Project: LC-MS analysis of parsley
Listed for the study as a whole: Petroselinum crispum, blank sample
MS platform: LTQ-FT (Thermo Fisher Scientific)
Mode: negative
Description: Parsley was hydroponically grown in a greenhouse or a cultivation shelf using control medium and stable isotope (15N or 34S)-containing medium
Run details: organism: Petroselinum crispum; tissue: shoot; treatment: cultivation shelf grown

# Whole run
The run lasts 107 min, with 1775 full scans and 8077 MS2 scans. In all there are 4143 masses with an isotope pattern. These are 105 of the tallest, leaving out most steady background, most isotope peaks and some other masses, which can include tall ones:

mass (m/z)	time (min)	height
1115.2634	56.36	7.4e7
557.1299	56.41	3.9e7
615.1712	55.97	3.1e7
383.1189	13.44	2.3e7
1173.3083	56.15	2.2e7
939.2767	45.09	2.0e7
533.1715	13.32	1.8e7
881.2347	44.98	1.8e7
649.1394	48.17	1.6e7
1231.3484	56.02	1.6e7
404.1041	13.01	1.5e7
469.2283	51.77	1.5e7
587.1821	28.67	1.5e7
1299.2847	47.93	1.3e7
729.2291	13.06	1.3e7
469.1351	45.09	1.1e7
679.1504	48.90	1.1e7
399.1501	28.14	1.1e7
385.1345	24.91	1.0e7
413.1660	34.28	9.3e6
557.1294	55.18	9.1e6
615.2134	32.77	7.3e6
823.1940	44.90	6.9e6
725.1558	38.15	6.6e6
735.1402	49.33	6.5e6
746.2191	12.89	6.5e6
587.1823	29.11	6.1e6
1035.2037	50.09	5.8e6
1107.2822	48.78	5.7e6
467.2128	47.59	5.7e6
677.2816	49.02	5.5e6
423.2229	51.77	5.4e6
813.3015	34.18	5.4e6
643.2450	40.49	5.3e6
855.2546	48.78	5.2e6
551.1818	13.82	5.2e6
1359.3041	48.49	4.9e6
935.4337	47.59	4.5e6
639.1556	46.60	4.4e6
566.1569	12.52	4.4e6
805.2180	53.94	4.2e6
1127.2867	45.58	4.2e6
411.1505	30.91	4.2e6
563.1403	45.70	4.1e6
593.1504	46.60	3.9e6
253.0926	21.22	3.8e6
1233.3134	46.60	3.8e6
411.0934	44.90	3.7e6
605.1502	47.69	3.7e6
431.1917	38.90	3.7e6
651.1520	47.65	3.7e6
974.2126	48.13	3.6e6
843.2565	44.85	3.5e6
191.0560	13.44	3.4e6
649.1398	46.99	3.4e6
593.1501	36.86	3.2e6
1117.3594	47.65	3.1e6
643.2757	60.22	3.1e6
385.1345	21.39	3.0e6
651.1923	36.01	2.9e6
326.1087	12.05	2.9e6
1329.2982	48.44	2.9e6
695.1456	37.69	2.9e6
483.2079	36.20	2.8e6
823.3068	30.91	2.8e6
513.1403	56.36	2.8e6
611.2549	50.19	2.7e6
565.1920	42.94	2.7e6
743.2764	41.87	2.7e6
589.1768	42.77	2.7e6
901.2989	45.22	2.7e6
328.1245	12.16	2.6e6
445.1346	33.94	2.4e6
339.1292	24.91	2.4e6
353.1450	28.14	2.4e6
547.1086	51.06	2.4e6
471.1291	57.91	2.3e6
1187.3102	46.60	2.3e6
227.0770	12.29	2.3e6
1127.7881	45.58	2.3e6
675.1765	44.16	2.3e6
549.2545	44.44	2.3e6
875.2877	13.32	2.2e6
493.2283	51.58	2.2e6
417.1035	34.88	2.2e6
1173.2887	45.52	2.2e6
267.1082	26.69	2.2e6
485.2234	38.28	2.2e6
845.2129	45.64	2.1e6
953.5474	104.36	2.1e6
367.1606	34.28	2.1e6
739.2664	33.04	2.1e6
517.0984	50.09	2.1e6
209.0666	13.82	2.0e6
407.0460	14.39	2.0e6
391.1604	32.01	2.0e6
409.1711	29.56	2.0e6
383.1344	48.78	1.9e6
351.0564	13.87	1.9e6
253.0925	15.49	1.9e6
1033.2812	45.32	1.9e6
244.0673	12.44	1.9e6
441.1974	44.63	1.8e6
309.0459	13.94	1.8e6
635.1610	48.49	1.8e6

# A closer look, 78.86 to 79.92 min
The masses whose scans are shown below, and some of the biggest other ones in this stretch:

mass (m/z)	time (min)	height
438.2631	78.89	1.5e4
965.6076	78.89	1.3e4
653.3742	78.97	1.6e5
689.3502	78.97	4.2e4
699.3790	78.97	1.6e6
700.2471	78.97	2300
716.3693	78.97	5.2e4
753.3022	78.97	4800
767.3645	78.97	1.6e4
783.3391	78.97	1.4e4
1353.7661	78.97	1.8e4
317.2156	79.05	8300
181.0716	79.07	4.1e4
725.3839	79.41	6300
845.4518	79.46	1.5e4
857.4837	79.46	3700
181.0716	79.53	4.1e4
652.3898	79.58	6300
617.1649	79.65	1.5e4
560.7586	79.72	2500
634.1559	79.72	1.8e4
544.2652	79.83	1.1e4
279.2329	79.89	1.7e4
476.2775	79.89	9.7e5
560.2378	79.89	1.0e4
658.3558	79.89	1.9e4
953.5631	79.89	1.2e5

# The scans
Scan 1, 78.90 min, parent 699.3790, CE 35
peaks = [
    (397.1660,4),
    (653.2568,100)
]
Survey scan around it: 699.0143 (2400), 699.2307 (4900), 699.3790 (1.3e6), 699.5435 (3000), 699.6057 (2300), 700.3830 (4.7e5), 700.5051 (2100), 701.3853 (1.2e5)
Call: Tentative composition C32H59O16-. Another ion of the same compound would help confirm this. Much of the strong signal is not assigned to this ion.

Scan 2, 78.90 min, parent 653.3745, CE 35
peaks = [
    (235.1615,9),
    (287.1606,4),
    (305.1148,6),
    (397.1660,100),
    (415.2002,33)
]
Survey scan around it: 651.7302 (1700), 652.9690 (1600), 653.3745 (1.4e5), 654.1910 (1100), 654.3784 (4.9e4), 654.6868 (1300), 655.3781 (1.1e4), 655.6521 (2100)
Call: Comes out with scan 1, and together they fit one molecule, C31H58O14, as [M+HCOO]- there and [M-H]- here. That would make the ion C31H57O14-.

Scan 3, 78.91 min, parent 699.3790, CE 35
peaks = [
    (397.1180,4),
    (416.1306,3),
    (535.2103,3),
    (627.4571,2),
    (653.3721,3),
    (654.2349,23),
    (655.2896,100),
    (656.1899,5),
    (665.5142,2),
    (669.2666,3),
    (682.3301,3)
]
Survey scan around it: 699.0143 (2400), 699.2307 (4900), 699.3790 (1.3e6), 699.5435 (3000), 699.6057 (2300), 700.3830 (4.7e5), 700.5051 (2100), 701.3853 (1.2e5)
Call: Tentative composition C32H59O16-. Another ion of the same compound would help confirm this. Much of the strong signal is not assigned to this ion.

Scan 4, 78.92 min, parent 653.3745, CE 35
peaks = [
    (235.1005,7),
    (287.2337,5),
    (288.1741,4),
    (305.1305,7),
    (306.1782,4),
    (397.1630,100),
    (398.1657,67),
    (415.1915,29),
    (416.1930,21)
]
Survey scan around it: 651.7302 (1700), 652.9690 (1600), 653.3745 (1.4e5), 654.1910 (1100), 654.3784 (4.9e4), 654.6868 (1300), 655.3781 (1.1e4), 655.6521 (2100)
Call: Comes out with scan 1, and together they fit one molecule, C31H58O14, as [M+HCOO]- there and [M-H]- here. The ion is then C31H57O14-.

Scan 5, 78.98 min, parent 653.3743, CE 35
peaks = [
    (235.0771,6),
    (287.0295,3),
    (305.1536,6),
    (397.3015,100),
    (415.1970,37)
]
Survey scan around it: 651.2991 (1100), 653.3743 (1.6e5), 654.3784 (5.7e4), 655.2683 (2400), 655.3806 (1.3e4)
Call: Elutes with scan 1, and the two masses fit one molecule, C31H58O14, as [M+HCOO]- there and [M-H]- here. That would make the ion C31H57O14-.

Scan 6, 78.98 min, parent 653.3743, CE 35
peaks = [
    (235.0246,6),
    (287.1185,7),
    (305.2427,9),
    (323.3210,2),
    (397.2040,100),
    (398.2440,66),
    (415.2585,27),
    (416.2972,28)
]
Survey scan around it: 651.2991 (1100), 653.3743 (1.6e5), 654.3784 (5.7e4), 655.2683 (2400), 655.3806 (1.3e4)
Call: Comes out with scan 1, and the two masses fit one molecule, C31H58O14, as [M+HCOO]- there and [M-H]- here. So this ion is probably C31H57O14-.

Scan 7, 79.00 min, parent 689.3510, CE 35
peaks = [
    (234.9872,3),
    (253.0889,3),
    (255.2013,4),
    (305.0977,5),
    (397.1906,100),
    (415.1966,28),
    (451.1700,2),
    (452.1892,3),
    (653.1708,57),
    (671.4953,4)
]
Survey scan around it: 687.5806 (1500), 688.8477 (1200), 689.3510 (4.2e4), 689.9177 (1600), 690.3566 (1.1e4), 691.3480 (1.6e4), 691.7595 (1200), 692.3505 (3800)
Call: Comes out with scan 1, and the two masses fit one molecule, C31H58O14, as [M+HCOO]- there and [M+Cl]- here. So this ion is probably C31H58ClO14-.

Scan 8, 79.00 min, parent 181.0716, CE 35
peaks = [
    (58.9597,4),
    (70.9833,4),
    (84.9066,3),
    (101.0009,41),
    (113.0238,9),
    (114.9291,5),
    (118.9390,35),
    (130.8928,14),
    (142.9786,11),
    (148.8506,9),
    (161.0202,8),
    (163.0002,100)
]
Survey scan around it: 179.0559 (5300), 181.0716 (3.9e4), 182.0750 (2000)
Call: Tentative composition C6H13O6-. Much of the strong signal is not assigned to this ion.

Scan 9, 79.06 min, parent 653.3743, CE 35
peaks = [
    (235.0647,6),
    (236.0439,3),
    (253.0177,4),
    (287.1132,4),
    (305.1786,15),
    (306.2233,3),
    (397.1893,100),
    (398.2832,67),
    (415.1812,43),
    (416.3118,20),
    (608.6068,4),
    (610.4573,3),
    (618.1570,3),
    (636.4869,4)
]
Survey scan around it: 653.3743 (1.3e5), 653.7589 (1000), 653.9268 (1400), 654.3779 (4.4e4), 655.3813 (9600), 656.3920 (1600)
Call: Elutes with scan 1, and the two masses fit one molecule, C31H58O14, as [M+HCOO]- there and [M-H]- here. The ion is then C31H57O14-.

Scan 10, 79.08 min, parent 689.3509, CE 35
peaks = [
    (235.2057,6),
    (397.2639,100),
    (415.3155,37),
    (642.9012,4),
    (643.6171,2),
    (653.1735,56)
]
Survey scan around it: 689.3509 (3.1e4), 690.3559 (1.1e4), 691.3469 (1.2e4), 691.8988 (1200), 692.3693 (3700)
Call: Comes out with scan 1, and together they fit one molecule, C31H58O14, as [M+HCOO]- there and [M+Cl]- here. The ion is then C31H58ClO14-.

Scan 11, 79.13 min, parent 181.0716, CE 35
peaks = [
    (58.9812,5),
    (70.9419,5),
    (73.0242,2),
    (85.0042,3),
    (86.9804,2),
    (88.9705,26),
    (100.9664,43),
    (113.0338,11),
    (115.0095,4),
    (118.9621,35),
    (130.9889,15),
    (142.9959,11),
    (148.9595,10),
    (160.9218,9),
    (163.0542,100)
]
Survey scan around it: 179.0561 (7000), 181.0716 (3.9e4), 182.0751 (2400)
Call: Tentative composition C6H13O6-. Much of the strong signal is not assigned to this ion.

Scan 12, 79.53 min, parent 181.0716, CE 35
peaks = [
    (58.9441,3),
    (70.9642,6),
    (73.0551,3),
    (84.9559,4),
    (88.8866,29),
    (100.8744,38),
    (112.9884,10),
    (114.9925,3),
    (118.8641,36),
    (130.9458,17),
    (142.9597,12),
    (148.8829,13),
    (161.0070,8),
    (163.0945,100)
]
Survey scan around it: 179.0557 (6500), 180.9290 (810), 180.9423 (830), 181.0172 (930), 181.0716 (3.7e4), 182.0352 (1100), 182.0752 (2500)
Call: Tentative composition C6H13O6-. Much of the strong signal is not assigned to this ion.

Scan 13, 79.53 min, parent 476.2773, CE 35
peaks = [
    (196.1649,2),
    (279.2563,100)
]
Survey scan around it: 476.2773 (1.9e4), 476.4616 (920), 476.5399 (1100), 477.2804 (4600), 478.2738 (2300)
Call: C23H43NO7P-; most likely C23H44NO7P as [M-H]-. No structure assigned. Confidence 0.93. Likely class: Glycerophospholipids. A better scan would help confirm this.

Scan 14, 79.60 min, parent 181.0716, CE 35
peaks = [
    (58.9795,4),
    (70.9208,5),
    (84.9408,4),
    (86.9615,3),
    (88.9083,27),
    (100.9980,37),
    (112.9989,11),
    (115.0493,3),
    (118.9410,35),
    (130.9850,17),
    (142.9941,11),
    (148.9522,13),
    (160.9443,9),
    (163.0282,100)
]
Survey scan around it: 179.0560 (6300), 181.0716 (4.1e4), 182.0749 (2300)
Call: Tentative composition C6H13O6-. Much of the strong signal is not assigned to this ion.

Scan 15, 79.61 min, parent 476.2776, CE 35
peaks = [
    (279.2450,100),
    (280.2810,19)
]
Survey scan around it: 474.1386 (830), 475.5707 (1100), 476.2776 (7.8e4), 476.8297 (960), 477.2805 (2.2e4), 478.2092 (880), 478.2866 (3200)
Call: C23H43NO7P-; most likely C23H44NO7P as [M-H]-. No structure assigned. Confidence 0.91. Likely class: Glycerophospholipids. A better scan would help confirm this.

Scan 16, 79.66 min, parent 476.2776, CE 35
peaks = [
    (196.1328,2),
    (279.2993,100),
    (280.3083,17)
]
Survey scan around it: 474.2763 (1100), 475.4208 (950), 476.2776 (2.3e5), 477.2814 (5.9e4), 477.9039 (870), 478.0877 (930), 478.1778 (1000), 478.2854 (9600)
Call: Composition C23H43NO7P-; not identified further. A better scan would help confirm this.

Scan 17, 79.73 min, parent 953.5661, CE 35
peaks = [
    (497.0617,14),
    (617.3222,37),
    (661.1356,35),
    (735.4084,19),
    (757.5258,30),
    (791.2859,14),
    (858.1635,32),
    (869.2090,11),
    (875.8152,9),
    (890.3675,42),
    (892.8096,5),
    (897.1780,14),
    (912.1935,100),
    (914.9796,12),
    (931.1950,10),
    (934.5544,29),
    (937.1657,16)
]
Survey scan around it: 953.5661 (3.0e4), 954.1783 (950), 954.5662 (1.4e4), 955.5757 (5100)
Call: Tentative composition C46H87N2O14P2-. Another ion of the same compound would help confirm this. Much of the strong signal is not assigned to this ion.

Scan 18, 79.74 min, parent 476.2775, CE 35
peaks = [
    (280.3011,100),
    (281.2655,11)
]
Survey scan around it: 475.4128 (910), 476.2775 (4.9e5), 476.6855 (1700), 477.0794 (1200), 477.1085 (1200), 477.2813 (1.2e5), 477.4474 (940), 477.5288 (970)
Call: C23H43NO7P-; most likely C23H44NO7P as [M-H]-. No structure assigned. Confidence 0.92. Likely class: Glycerophospholipids. A better scan would help confirm this.
Annotated peaks:
280.3011 = C19H38N-

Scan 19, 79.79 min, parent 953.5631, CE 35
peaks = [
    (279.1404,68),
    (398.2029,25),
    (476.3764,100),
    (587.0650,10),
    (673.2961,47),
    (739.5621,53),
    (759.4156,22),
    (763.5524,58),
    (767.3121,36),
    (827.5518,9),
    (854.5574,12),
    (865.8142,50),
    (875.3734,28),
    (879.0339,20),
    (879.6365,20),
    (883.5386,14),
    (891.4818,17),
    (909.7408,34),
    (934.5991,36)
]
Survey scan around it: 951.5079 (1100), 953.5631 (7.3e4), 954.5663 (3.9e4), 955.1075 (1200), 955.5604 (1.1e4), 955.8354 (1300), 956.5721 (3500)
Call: Composition C46H87N2O14P2-; not identified further. Another ion of the same compound would help confirm this.

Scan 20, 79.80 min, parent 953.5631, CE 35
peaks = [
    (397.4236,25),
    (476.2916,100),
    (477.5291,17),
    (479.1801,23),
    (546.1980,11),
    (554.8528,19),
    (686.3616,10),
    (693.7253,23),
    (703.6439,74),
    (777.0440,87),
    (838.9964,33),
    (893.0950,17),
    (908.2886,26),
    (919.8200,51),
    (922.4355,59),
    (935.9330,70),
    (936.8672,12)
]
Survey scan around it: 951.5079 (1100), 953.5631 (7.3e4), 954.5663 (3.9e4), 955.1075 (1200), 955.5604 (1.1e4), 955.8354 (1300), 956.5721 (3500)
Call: Tentative composition C46H87N2O14P2-. Another ion of the same compound would help confirm this. Much of the strong signal is not assigned to this ion.

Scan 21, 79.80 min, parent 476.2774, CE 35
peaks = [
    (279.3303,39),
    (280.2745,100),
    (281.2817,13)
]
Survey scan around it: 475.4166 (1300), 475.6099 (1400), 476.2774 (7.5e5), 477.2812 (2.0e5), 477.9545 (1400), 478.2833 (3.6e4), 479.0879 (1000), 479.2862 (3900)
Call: Composition C23H43NO7P-; not identified further. A better scan would help confirm this.

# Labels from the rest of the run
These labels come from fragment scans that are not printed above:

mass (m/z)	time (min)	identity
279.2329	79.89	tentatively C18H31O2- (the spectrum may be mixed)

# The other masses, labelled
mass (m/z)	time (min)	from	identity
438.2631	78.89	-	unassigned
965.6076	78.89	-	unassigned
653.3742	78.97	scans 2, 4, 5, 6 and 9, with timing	probably [M-H]- of the molecule that gives 699.3790 (tentatively C31H58O14)
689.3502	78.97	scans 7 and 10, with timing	probably [M+Cl]- of the molecule that gives 699.3790 (tentatively C31H58O14)
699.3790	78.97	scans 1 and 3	tentatively C32H59O16- (the spectrum may be mixed), which with 653.3742, 689.3502, 716.3693 and 767.3645 fits [M+HCOO]- of C31H58O14
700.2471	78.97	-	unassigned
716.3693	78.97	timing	probably [M+NO3]- of the molecule that gives 699.3790 (tentatively C31H58O14)
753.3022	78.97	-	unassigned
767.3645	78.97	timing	probably [M+HCOO+HCOONa]- of the molecule that gives 699.3790 (tentatively C31H58O14)
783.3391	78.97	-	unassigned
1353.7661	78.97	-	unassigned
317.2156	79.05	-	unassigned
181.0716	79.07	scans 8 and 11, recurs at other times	tentatively C6H13O6- (the spectrum may be mixed) (perhaps background, or a peak's tail)
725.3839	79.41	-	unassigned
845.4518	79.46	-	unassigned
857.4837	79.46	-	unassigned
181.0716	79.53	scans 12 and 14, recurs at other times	tentatively C6H13O6- (the spectrum may be mixed) (perhaps background, or a peak's tail)
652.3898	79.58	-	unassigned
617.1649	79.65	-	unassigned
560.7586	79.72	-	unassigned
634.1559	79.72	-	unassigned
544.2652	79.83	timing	probably [M-H+HCOONa]- of the molecule that gives 476.2775 (C23H44NO7P)
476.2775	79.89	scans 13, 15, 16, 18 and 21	probably C23H44NO7P [M-H]-
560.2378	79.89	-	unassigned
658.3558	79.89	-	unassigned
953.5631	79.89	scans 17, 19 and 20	tentatively C46H87N2O14P2- (the spectrum may be mixed)

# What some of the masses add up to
- At 78.97 min, 5 masses probably come from one molecule, C31H58O14: 699.3790 [M+HCOO]-, 653.3742 [M-H]-, 689.3502 [M+Cl]-, 716.3693 [M+NO3]- and 767.3645 [M+HCOO+HCOONa]-.
- At 79.89 min, 2 masses probably come from one molecule, C23H44NO7P: 476.2775 [M-H]- and 544.2652 [M-H+HCOONa]-.